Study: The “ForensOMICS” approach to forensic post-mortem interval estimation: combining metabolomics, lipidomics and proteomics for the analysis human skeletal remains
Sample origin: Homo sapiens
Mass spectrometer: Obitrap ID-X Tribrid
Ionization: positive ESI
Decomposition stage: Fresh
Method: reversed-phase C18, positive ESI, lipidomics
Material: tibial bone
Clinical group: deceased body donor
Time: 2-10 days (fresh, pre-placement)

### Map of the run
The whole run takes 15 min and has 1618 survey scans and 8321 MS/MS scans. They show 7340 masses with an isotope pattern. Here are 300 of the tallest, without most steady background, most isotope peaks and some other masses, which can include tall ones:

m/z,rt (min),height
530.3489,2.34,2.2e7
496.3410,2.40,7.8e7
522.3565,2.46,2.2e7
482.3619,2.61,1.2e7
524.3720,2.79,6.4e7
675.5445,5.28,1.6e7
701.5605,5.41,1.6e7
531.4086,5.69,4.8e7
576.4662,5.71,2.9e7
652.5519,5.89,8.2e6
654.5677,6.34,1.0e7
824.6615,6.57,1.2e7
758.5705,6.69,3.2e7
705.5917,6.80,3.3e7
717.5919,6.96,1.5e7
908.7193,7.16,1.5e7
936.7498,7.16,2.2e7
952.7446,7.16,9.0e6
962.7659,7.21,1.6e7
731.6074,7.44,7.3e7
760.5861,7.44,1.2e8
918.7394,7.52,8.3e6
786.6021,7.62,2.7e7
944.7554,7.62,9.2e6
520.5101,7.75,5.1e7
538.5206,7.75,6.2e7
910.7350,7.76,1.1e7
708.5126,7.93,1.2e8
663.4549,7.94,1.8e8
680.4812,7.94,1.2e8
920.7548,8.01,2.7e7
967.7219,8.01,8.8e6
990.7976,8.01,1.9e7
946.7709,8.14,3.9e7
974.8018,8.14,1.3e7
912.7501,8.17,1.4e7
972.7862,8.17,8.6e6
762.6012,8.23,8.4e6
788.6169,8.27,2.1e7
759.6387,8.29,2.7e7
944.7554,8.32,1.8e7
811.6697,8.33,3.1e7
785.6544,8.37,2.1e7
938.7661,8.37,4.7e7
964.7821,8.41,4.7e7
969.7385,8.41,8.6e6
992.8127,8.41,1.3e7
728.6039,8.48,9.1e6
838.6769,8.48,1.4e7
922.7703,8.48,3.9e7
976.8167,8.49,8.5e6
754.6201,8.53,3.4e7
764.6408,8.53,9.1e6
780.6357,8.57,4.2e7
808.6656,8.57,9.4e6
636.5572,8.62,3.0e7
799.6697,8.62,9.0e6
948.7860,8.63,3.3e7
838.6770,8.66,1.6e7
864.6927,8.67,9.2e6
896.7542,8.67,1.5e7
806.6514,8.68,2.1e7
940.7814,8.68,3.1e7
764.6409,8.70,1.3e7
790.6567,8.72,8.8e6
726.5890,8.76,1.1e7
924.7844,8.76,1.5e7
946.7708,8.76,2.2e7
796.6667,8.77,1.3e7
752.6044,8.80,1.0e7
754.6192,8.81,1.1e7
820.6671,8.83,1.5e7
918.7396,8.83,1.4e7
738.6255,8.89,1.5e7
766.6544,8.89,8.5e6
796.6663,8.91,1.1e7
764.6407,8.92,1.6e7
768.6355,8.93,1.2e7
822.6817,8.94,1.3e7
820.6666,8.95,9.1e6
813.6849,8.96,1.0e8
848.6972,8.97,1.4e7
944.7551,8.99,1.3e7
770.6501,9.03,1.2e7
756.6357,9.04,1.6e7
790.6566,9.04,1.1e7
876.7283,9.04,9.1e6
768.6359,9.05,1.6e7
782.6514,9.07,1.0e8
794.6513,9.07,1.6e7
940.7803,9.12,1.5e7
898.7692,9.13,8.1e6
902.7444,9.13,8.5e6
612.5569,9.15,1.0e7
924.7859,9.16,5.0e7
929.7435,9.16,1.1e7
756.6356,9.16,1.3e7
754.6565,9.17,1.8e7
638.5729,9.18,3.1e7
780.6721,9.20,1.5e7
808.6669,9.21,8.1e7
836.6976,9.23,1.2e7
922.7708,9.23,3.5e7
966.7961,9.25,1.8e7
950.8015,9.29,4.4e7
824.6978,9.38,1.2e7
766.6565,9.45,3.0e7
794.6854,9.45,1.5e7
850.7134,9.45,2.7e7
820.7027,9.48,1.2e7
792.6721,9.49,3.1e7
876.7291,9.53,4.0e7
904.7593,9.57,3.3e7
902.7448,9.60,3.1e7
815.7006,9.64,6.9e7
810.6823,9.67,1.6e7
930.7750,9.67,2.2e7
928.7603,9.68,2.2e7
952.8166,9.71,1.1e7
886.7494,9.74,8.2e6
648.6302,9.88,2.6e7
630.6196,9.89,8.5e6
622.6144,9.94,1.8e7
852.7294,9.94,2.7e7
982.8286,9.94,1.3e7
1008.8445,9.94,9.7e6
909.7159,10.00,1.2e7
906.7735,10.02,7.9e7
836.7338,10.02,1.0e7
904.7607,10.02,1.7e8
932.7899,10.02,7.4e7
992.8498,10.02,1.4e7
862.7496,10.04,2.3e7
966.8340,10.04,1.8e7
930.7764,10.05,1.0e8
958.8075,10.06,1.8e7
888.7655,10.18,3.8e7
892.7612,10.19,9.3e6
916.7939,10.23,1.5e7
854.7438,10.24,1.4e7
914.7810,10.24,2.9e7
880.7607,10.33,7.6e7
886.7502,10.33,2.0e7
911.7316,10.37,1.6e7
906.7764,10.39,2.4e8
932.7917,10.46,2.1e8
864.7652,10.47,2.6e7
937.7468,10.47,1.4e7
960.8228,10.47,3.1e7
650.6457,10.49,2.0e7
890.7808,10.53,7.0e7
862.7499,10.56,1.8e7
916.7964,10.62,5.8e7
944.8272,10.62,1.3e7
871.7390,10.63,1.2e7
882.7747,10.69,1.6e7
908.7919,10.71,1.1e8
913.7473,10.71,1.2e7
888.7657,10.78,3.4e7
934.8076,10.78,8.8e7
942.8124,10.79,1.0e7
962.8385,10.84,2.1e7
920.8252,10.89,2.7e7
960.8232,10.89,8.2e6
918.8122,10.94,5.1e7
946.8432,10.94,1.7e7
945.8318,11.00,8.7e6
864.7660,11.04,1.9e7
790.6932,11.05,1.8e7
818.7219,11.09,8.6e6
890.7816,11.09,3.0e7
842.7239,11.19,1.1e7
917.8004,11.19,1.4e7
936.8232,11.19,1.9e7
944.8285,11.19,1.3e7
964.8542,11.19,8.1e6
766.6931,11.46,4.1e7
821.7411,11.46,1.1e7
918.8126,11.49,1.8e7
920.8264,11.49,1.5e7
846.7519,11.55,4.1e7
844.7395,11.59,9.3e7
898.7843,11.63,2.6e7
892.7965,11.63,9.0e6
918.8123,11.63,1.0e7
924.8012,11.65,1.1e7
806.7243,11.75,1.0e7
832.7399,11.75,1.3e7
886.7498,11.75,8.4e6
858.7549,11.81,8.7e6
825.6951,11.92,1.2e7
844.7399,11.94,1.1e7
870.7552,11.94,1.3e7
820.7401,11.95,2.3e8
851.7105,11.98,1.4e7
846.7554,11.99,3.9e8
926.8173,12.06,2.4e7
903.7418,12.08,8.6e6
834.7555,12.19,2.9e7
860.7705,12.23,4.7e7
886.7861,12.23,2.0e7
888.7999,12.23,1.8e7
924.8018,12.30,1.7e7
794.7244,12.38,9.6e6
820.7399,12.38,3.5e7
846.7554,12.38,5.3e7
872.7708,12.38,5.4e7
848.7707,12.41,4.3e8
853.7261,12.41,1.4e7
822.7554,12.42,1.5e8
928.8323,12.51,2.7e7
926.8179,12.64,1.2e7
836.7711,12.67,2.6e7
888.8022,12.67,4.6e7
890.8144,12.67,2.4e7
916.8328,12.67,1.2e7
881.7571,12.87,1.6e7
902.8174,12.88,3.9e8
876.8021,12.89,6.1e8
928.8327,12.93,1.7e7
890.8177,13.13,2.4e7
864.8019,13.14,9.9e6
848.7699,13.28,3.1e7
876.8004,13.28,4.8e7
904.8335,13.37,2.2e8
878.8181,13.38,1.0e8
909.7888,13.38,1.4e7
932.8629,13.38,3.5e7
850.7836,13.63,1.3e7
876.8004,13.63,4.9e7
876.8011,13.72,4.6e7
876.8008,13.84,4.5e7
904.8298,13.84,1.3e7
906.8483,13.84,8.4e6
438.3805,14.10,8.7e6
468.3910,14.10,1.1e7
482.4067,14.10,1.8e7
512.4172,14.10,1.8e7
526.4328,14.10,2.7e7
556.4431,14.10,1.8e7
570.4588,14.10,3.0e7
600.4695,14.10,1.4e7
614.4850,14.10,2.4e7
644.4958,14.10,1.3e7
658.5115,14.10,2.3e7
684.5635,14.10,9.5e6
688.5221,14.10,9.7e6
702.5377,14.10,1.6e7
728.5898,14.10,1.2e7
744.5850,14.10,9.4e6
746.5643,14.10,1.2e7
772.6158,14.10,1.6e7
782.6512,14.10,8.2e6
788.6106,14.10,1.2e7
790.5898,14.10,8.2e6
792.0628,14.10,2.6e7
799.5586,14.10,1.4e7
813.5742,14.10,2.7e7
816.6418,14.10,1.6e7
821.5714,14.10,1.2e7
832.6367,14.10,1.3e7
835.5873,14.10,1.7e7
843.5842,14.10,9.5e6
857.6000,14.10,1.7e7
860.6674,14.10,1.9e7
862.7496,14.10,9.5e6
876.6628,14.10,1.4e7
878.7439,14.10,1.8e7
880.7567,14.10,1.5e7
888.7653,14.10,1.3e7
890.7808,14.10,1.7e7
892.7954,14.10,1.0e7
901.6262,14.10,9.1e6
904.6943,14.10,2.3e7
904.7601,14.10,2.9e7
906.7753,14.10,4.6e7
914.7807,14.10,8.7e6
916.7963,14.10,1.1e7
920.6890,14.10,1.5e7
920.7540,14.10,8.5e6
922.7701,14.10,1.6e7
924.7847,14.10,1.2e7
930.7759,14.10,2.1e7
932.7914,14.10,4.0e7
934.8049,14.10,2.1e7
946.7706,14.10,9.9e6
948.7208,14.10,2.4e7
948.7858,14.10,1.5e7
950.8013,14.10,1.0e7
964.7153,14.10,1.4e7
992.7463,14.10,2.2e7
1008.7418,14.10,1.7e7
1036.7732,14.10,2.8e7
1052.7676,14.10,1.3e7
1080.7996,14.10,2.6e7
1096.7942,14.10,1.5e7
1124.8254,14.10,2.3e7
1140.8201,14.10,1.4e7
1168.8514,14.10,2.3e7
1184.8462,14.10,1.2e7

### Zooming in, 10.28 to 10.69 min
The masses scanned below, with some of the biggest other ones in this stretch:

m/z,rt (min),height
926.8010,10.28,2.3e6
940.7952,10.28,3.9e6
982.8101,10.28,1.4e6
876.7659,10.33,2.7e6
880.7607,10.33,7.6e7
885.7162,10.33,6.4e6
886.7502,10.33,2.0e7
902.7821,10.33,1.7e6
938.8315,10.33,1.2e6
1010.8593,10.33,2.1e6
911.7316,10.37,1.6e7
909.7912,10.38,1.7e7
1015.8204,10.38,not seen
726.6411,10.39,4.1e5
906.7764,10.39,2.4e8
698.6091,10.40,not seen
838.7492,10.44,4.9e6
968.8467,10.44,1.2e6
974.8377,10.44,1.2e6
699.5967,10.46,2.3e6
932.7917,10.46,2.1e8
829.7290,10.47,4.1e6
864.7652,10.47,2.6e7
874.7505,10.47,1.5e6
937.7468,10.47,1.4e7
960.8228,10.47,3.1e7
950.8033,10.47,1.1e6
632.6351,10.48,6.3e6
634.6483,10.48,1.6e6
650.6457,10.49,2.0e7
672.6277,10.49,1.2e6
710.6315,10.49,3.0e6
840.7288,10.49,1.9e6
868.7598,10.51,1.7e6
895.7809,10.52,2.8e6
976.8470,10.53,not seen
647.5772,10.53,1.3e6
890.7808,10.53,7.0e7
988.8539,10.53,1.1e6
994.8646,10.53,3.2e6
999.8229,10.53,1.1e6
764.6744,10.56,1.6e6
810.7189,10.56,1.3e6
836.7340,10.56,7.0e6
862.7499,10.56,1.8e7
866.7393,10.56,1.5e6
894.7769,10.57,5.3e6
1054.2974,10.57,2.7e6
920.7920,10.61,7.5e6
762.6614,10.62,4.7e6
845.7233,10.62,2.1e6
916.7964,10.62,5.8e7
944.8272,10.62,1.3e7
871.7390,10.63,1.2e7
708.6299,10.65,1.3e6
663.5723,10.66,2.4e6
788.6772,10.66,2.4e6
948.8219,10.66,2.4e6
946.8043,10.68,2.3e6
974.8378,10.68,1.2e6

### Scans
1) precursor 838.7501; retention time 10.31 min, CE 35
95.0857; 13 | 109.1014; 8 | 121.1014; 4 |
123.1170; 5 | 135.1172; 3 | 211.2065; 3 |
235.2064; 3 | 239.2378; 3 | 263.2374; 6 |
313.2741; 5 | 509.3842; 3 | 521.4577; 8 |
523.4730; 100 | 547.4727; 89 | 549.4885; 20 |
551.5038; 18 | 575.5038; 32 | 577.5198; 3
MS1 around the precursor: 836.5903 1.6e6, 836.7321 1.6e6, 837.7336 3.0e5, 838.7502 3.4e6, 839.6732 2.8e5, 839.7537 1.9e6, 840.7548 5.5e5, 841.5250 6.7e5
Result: Tentative composition C51H100NO7+.
Fragment ions: m/z 95.0857 C7H11+; m/z 109.1014 C8H13+; m/z 123.1170 C9H15+; m/z 263.2374 C18H31O+; m/z 313.2741 C19H37O3+; m/z 521.4577 C33H61O4+; m/z 523.4730 C33H63O4+; m/z 549.4885 C35H65O4+; m/z 551.5038 C35H67O4+

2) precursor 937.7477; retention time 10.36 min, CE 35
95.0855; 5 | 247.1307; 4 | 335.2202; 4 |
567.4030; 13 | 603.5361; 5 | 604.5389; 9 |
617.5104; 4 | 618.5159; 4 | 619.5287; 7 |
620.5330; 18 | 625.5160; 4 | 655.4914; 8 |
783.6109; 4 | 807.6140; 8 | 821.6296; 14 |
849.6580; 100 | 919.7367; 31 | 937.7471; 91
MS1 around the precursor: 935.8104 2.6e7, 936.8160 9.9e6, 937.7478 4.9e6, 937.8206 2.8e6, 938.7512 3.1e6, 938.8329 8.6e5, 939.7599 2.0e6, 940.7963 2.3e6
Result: Tentative composition C57H102NaO8+.
Fragment ions: m/z 95.0855 C7H11+; m/z 247.1307 C13H20NaO3+; m/z 567.4030 C34H56NaO5+; m/z 603.5361 C39H71O4+; m/z 807.6140 C49H84NaO7+; m/z 821.6296 C50H86NaO7+; m/z 849.6580 C52H90NaO7+; m/z 919.7367 C57H100NaO7+; m/z 937.7471 C57H102NaO8+ precursor

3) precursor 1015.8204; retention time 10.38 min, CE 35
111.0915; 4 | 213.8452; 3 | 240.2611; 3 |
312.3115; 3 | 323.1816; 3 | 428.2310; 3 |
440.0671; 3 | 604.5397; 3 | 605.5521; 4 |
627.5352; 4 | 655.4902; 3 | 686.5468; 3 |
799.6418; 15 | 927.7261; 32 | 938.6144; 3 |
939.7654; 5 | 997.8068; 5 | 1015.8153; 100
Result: Losses from the precursor: H2O to 997.8068. Fragments with one fitting formula: 111.0915 C6H11N2+.

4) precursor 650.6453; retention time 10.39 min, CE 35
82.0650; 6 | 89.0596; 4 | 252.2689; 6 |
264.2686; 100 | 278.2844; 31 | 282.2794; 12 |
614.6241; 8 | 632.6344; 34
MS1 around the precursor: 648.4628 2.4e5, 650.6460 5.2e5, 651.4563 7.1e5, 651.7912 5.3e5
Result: [M+H]+ of Cer 42:1;O2, C42H83NO3 (rule-based lipid annotation). Only the total of carbons and double bonds is known.
Fragment ions: m/z 82.0650 C5H8N+; m/z 252.2689 C17H34N+; m/z 264.2686 C18H34N+; m/z 278.2844 C19H36N+; m/z 282.2794 C18H36NO+; m/z 614.6241 C42H80NO+; m/z 632.6344 C42H82NO2+

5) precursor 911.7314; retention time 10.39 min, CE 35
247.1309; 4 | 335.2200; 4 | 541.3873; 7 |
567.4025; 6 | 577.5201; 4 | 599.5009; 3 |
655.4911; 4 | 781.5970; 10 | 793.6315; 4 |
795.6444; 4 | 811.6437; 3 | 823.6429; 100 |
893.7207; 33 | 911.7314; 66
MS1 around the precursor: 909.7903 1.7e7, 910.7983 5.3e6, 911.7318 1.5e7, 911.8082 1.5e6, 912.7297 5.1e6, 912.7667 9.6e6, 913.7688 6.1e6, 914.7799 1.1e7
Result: Tentative composition C55H100NaO8+.
Fragment ions: m/z 541.3873 C32H54NaO5+; m/z 567.4025 C34H56NaO5+; m/z 781.5970 C47H82NaO7+; m/z 823.6429 C50H88NaO7+; m/z 893.7207 C55H98NaO7+; m/z 911.7314 C55H100NaO8+ precursor

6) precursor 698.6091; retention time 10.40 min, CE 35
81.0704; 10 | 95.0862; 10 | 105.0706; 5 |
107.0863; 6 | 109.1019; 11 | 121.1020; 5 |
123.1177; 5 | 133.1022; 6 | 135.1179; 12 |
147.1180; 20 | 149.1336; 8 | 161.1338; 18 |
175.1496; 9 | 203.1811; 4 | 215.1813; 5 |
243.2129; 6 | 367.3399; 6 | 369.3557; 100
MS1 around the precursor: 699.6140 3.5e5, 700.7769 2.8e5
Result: Tentative composition C45H80NO4+. The call may need more than this one scan. Much of the strong signal is not assigned to this ion.

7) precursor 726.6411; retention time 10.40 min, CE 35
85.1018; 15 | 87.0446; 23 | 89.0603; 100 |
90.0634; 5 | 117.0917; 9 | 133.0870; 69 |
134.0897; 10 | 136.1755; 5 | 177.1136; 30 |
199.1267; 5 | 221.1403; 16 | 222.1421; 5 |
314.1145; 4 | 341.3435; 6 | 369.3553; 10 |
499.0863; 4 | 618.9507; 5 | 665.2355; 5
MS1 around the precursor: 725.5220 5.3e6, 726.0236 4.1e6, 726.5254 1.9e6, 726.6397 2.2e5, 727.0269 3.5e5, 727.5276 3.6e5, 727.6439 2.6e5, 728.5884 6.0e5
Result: Fragments with one fitting formula: 89.0603 C4H9O2+, 87.0446 C4H7O2+, 85.1018 C6H13+. Commonly read as 89.0603 (polyethylene glycol unit), though other structures fit. The spectrum may be mixed.

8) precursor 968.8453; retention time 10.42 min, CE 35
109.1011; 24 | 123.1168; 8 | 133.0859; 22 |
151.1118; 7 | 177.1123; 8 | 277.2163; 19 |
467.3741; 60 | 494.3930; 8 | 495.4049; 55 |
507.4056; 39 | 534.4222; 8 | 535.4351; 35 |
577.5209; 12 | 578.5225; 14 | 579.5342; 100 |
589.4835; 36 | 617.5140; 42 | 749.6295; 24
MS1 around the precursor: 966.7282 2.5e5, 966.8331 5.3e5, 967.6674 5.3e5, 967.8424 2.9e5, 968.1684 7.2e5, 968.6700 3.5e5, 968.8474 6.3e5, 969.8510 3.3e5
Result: Fragments with one fitting formula: 151.1118 C10H15O+, 123.1168 C9H15+, 109.1011 C8H13+.

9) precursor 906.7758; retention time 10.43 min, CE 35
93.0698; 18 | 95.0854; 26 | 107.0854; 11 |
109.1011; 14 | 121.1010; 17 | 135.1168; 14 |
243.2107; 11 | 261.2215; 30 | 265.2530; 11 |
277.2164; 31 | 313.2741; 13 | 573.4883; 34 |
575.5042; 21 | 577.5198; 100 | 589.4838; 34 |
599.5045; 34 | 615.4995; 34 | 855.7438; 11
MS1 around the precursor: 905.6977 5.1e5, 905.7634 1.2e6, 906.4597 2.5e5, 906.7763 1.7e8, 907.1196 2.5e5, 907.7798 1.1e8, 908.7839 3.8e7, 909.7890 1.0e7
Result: Tentative composition C55H104NO8+.
Fragment ions: m/z 93.0698 C7H9+; m/z 95.0854 C7H11+; m/z 107.0854 C8H11+; m/z 109.1011 C8H13+; m/z 243.2107 C18H27+; m/z 261.2215 C18H29O+; m/z 265.2530 C18H33O+; m/z 277.2164 C18H29O2+; m/z 313.2741 C19H37O3+; m/z 573.4883 C37H65O4+; m/z 575.5042 C37H67O4+; m/z 577.5198 C37H69O4+; m/z 589.4838 C37H65O5+

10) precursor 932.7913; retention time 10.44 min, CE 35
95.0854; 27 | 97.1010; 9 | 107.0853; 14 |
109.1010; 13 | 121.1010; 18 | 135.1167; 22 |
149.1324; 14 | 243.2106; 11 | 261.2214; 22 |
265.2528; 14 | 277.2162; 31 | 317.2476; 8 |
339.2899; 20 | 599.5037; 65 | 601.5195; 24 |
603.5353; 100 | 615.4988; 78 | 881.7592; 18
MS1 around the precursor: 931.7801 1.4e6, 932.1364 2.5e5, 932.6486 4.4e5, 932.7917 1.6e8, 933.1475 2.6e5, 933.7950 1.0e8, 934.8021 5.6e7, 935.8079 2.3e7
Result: Ion C57H106NO8+, likely [M+NH4]+ of C57H102O8; structure open. Confidence 0.97. Likely class: Glycerolipids.
Fragment ions: m/z 95.0854 C7H11+; m/z 97.1010 C7H13+; m/z 107.0853 C8H11+; m/z 109.1010 C8H13+; m/z 149.1324 C11H17+; m/z 243.2106 C18H27+; m/z 261.2214 C18H29O+; m/z 265.2528 C18H33O+; m/z 277.2162 C18H29O2+; m/z 317.2476 C21H33O2+; m/z 339.2899 C21H39O3+; m/z 599.5037 C39H67O4+; m/z 601.5195 C39H69O4+; m/z 603.5353 C39H71O4+; m/z 615.4988 C39H67O5+

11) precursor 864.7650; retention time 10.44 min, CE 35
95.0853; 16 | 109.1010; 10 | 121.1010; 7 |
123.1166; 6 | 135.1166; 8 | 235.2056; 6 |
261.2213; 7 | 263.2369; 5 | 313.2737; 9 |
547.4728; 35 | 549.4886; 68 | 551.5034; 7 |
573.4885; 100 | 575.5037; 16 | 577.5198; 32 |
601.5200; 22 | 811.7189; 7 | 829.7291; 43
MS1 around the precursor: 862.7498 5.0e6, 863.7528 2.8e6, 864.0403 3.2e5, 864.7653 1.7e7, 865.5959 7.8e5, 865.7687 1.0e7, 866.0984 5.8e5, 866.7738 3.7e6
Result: Composition C53H102NO7+; not identified further. Confidence 0.96. Likely class: Glycerolipids.
Fragment ions: m/z 95.0853 C7H11+; m/z 109.1010 C8H13+; m/z 123.1166 C9H15+; m/z 235.2056 C16H27O+; m/z 261.2213 C18H29O+; m/z 263.2369 C18H31O+; m/z 313.2737 C19H37O3+; m/z 547.4728 C35H63O4+; m/z 549.4886 C35H65O4+; m/z 551.5034 C35H67O4+; m/z 575.5037 C37H67O4+; m/z 577.5198 C37H69O4+; m/z 811.7189 C53H95O5+; m/z 829.7291 C53H97O6+

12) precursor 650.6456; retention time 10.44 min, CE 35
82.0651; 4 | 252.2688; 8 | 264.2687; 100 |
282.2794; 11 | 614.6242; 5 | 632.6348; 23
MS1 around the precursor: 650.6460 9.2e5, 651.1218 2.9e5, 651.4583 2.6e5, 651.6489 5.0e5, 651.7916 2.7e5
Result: Lipid: Cer 18:1;O2/24:0 (C42H83NO3, [M+H]+).
Fragment ions: m/z 252.2688 C17H34N+; m/z 264.2687 C18H34N+; m/z 282.2794 C18H36NO+; m/z 614.6242 C42H80NO+; m/z 632.6348 C42H82NO2+

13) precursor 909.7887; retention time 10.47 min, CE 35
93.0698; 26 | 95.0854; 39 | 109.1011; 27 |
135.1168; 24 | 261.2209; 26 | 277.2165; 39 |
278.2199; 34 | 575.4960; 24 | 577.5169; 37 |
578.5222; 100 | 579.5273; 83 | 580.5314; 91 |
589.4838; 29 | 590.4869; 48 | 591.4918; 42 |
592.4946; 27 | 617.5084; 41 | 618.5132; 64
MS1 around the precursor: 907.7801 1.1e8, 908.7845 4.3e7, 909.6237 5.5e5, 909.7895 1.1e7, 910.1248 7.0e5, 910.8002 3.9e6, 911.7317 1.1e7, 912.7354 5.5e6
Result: Tentative composition C54H105N2O8+. Another ion of the same compound would help confirm this. Confidence 0.73.
Fragment ions: m/z 93.0698 C7H9+; m/z 95.0854 C7H11+; m/z 109.1011 C8H13+; m/z 261.2209 C18H29O+; m/z 277.2165 C18H29O2+; m/z 580.5314 C36H70NO4+; m/z 591.4918 C32H67N2O7+; m/z 592.4946 C36H66NO5+; m/z 617.5084 C34H69N2O7+

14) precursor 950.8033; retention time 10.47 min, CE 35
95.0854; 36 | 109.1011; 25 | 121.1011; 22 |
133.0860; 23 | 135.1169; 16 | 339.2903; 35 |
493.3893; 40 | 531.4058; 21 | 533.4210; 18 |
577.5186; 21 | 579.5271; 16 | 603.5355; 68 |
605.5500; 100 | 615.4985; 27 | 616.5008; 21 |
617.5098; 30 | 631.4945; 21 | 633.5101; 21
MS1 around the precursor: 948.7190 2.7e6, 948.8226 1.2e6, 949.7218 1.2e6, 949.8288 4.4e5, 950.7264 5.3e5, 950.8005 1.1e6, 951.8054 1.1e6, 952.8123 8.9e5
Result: Fragments with one fitting formula: 109.1011 C8H13+, 95.0854 C7H11+.

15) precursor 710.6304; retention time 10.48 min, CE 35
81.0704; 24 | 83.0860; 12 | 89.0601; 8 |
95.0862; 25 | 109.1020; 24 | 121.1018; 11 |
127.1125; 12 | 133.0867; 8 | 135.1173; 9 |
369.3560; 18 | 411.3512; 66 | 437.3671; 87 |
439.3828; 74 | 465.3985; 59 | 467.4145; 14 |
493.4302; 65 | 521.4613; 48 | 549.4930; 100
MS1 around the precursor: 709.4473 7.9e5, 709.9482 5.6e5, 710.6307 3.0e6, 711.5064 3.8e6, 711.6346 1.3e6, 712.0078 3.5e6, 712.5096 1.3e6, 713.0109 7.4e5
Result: Composition C43H84NO6+; not identified further. This scan alone may not settle the call.

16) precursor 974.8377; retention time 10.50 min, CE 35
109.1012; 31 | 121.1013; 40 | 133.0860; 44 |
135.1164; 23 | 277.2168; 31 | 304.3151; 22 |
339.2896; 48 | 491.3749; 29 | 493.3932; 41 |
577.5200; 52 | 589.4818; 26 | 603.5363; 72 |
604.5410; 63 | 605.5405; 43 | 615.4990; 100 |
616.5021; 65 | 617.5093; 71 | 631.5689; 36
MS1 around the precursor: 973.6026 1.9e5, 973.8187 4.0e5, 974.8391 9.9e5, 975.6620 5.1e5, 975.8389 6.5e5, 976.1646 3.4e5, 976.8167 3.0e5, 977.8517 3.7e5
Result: Tentative composition C60H112NO8+. Confidence 0.89.
Fragment ions: m/z 109.1012 C8H13+; m/z 277.2168 C18H29O2+; m/z 339.2896 C21H39O3+; m/z 493.3932 C33H51NO2+•; m/z 577.5200 C37H69O4+; m/z 589.4818 C37H65O5+; m/z 603.5363 C39H71O4+; m/z 604.5410 C39H72O4+•; m/z 615.4990 C39H67O5+

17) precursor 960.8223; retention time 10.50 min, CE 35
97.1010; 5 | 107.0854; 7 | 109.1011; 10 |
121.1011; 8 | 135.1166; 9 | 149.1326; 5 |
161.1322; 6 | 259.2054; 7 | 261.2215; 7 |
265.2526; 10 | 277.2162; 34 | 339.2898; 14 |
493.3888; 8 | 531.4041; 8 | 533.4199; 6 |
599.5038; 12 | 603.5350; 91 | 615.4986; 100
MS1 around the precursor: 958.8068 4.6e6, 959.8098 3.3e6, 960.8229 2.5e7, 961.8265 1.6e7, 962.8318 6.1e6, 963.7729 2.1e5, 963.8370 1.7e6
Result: Tentative composition C59H110NO8+.
Fragment ions: m/z 97.1010 C7H13+; m/z 107.0854 C8H11+; m/z 109.1011 C8H13+; m/z 149.1326 C11H17+; m/z 161.1322 C12H17+; m/z 259.2054 C18H27O+; m/z 261.2215 C18H29O+; m/z 265.2526 C18H33O+; m/z 277.2162 C18H29O2+; m/z 339.2898 C21H39O3+; m/z 493.3888 C30H53O5+; m/z 531.4041 C33H55O5+; m/z 533.4199 C33H57O5+; m/z 599.5038 C39H67O4+; m/z 603.5350 C39H71O4+; m/z 615.4986 C39H67O5+

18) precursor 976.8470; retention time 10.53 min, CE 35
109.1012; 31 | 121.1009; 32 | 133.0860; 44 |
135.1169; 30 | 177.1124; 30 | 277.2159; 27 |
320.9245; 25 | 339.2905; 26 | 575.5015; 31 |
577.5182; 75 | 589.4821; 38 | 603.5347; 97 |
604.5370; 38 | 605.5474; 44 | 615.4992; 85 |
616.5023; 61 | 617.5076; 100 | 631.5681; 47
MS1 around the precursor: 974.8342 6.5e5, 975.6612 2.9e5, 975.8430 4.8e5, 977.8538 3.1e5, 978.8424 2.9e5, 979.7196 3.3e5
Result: Ion C60H112NO8+, likely [M+NH4]+ of C60H108O8; structure open. What was isolated is the M+2 isotope of that ion. Confidence 0.80.

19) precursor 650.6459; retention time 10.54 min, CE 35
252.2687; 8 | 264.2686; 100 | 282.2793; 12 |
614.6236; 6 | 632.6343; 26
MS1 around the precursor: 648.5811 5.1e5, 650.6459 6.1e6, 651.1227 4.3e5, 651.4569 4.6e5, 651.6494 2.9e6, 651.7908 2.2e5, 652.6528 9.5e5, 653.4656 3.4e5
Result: Fragments are those of a ceramide. Mass fits Cer 18:1;O2/24:0, C42H83NO3, as [M+H]+.
Fragment ions: m/z 252.2687 C17H34N+; m/z 264.2686 C18H34N+; m/z 282.2793 C18H36NO+; m/z 614.6236 C42H80NO+; m/z 632.6343 C42H82NO2+

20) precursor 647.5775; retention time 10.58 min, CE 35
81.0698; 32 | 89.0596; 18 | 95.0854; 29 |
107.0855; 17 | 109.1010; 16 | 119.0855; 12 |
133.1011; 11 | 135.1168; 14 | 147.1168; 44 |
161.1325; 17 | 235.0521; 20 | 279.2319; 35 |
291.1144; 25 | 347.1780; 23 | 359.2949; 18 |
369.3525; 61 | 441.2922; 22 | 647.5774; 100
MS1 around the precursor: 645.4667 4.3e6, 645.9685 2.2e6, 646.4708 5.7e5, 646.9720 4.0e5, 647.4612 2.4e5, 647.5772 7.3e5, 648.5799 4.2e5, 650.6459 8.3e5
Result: Tentatively the lipid CE 18:3 (C45H74O2, [M+H]+). Confidence 0.55.
Fragment ions: m/z 81.0698 C6H9+; m/z 95.0854 C7H11+; m/z 107.0855 C8H11+; m/z 109.1010 C8H13+; m/z 119.0855 C9H11+; m/z 147.1168 C11H15+; m/z 161.1325 C12H17+; m/z 279.2319 C18H31O2+; m/z 359.2949 C24H39O2+; m/z 369.3525 C27H45+; m/z 647.5774 C45H75O2+ precursor

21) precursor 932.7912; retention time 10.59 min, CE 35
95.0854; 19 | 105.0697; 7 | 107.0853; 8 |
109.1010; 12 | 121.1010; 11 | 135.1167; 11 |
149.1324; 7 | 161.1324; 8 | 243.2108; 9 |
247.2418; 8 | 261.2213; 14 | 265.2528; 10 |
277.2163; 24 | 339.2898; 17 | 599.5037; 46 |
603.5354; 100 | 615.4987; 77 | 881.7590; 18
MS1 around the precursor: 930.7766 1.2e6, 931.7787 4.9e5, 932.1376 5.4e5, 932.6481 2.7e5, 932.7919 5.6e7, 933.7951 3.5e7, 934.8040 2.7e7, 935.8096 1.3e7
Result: Ion C57H106NO8+, likely [M+NH4]+ of C57H102O8; structure open. Confidence 0.96. Likely class: Glycerolipids.
Fragment ions: m/z 95.0854 C7H11+; m/z 105.0697 C8H9+; m/z 107.0853 C8H11+; m/z 109.1010 C8H13+; m/z 149.1324 C11H17+; m/z 161.1324 C12H17+; m/z 243.2108 C18H27+; m/z 247.2418 C18H31+; m/z 261.2213 C18H29O+; m/z 265.2528 C18H33O+; m/z 277.2163 C18H29O2+; m/z 339.2898 C21H39O3+; m/z 599.5037 C39H67O4+; m/z 603.5354 C39H71O4+; m/z 615.4987 C39H67O5+

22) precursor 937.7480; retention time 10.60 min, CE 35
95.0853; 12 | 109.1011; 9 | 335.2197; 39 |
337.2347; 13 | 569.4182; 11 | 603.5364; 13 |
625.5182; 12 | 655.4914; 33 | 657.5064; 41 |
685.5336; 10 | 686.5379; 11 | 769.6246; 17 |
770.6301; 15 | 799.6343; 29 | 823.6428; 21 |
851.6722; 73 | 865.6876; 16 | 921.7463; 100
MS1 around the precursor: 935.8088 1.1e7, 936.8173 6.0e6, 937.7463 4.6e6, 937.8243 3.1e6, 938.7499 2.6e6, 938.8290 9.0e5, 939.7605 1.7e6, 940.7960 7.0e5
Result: Elutes with scan 10, and together they fit one molecule, C57H102O8, as [M+NH4]+ there and [M+Na]+ here. That would make the ion C57H102NaO8+.
Fragment ions: m/z 95.0853 C7H11+; m/z 109.1011 C8H13+; m/z 335.2197 C18H32NaO4+; m/z 337.2347 C18H34NaO4+; m/z 603.5364 C39H71O4+; m/z 823.6428 C50H88NaO7+

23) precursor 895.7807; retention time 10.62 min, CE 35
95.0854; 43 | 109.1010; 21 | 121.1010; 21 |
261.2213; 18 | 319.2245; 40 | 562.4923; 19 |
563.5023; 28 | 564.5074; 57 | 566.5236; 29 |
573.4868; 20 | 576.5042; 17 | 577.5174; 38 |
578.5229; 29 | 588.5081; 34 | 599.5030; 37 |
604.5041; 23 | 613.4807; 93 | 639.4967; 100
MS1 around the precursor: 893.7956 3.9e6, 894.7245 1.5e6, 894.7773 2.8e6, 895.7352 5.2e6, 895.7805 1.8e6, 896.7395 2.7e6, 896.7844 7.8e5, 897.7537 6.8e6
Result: Fragments with one fitting formula: 109.1010 C8H13+, 95.0854 C7H11+. The spectrum may be mixed.

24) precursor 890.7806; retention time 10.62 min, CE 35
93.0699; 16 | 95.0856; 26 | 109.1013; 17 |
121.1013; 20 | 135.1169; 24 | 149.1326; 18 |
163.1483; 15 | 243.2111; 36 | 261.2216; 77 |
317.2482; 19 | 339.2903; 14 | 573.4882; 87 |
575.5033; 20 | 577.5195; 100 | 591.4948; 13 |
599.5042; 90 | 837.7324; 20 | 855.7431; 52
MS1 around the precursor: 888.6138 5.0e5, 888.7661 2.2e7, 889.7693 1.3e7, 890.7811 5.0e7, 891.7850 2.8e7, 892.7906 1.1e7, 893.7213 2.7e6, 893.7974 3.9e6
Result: Ion C55H104NO7+, likely [M+NH4]+ of C55H100O7; structure open. Confidence 0.96. Likely class: Glycerolipids.
Fragment ions: m/z 93.0699 C7H9+; m/z 95.0856 C7H11+; m/z 109.1013 C8H13+; m/z 149.1326 C11H17+; m/z 163.1483 C12H19+; m/z 243.2111 C18H27+; m/z 261.2216 C18H29O+; m/z 317.2482 C21H33O2+; m/z 339.2903 C21H39O3+; m/z 573.4882 C37H65O4+; m/z 575.5033 C37H67O4+; m/z 577.5195 C37H69O4+; m/z 837.7324 C55H97O5+; m/z 855.7431 C55H99O6+

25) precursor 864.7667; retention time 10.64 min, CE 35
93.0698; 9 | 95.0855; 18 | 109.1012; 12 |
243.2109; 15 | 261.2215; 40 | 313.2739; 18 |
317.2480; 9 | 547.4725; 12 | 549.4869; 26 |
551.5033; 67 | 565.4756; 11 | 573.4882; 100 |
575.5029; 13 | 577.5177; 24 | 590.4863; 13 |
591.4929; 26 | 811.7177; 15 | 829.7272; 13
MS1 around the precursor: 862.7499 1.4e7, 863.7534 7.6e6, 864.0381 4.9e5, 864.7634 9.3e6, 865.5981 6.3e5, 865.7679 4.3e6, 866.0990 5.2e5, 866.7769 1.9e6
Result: Composition C53H102NO7+; not identified further. Confidence 0.94. Likely class: Glycerolipids.
Fragment ions: m/z 93.0698 C7H9+; m/z 95.0855 C7H11+; m/z 109.1012 C8H13+; m/z 243.2109 C18H27+; m/z 261.2215 C18H29O+; m/z 313.2739 C19H37O3+; m/z 317.2480 C21H33O2+; m/z 547.4725 C35H63O4+; m/z 549.4869 C35H65O4+; m/z 551.5033 C35H67O4+; m/z 575.5029 C37H67O4+; m/z 577.5177 C37H69O4+; m/z 811.7177 C53H95O5+; m/z 829.7272 C53H97O6+

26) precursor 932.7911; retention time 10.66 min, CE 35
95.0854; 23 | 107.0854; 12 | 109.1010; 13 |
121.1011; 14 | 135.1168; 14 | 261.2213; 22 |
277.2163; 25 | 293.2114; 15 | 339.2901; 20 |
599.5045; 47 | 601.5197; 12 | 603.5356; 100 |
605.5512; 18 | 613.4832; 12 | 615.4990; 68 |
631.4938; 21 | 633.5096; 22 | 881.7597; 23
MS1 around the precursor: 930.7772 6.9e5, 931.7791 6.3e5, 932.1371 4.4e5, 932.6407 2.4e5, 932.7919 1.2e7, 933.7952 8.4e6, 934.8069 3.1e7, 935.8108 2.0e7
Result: Ion C57H106NO8+, likely [M+NH4]+ of C57H102O8; structure open. Confidence 0.95. Likely class: Glycerolipids.
Fragment ions: m/z 95.0854 C7H11+; m/z 107.0854 C8H11+; m/z 109.1010 C8H13+; m/z 261.2213 C18H29O+; m/z 277.2163 C18H29O2+; m/z 293.2114 C18H29O3+; m/z 339.2901 C21H39O3+; m/z 599.5045 C39H67O4+; m/z 601.5197 C39H69O4+; m/z 603.5356 C39H71O4+; m/z 605.5512 C39H73O4+; m/z 615.4990 C39H67O5+; m/z 631.4938 C39H67O6+; m/z 633.5096 C39H69O6+

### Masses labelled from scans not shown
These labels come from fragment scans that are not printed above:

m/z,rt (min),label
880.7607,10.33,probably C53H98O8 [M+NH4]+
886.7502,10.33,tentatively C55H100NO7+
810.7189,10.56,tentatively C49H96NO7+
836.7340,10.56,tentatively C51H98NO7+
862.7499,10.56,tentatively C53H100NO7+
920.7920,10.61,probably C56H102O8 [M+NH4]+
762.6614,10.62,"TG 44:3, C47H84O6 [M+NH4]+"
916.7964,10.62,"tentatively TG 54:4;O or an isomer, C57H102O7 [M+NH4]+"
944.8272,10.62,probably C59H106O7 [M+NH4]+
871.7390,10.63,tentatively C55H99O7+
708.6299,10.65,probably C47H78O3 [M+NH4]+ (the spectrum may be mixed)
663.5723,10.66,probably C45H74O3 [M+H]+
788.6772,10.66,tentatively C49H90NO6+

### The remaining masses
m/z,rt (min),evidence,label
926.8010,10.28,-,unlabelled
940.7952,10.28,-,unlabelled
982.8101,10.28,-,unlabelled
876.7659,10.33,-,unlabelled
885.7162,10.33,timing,probably [M+Na]+ of the molecule that gives 880.7607 (C53H98O8)
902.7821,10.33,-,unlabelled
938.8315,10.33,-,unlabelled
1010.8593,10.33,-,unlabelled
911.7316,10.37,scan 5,tentatively C55H100NaO8+
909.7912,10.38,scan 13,tentatively C54H105N2O8+
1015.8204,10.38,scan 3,unlabelled
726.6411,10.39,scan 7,unlabelled
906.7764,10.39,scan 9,tentatively C55H104NO8+
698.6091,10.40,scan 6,"tentatively C45H80NO4+ (the spectrum may be mixed) (not in the survey scan, so doubtful)"
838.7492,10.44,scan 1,tentatively C51H100NO7+
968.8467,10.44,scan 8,unlabelled
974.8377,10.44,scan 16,tentatively C60H112NO8+
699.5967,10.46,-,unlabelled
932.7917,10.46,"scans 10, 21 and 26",probably C57H102O8 [M+NH4]+
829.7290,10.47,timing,probably an in-source fragment of the molecule that gives 864.7652 (C53H102NO7+)
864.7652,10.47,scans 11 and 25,C53H102NO7+
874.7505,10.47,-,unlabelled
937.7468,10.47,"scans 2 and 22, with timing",probably [M+Na]+ of the molecule that gives 932.7917 (C57H102O8)
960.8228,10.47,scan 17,tentatively C59H110NO8+
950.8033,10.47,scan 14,unlabelled
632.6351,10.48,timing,probably [M+H-H2O]+ of the molecule that gives 650.6457 (Cer 42:1;O2)
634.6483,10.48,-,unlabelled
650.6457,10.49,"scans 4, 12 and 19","Cer 42:1;O2, C42H83NO3 [M+H]+"
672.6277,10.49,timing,probably [M+Na]+ of the molecule that gives 650.6457 (Cer 42:1;O2)
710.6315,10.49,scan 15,probably C43H84NO6+
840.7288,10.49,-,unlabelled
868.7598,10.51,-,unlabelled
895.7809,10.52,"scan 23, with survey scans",probably an isotope peak of 894.7769
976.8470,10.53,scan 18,"perhaps an isotope peak of C60H112NO8+ (not in the survey scan, so doubtful)"
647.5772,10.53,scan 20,"tentatively CE 18:3, C45H74O2 [M+H]+"
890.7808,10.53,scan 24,probably C55H100O7 [M+NH4]+
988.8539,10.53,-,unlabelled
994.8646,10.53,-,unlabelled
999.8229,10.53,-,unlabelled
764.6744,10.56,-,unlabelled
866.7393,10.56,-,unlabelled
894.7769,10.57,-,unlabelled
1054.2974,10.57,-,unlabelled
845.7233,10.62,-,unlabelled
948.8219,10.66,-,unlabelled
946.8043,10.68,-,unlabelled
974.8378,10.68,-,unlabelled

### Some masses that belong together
- At 10.33 min, 2 masses probably come from one molecule, C53H98O8: 880.7607 [M+NH4]+ and 885.7162 [M+Na]+.
- At 10.46 min, 2 masses probably come from one molecule, C57H102O8: 932.7917 [M+NH4]+ and 937.7468 [M+Na]+.
- At 10.49 min, 3 masses probably come from one molecule, Cer 42:1;O2 (C42H83NO3): 650.6457 [M+H]+, 672.6277 [M+Na]+ and 632.6351 [M+H-H2O]+.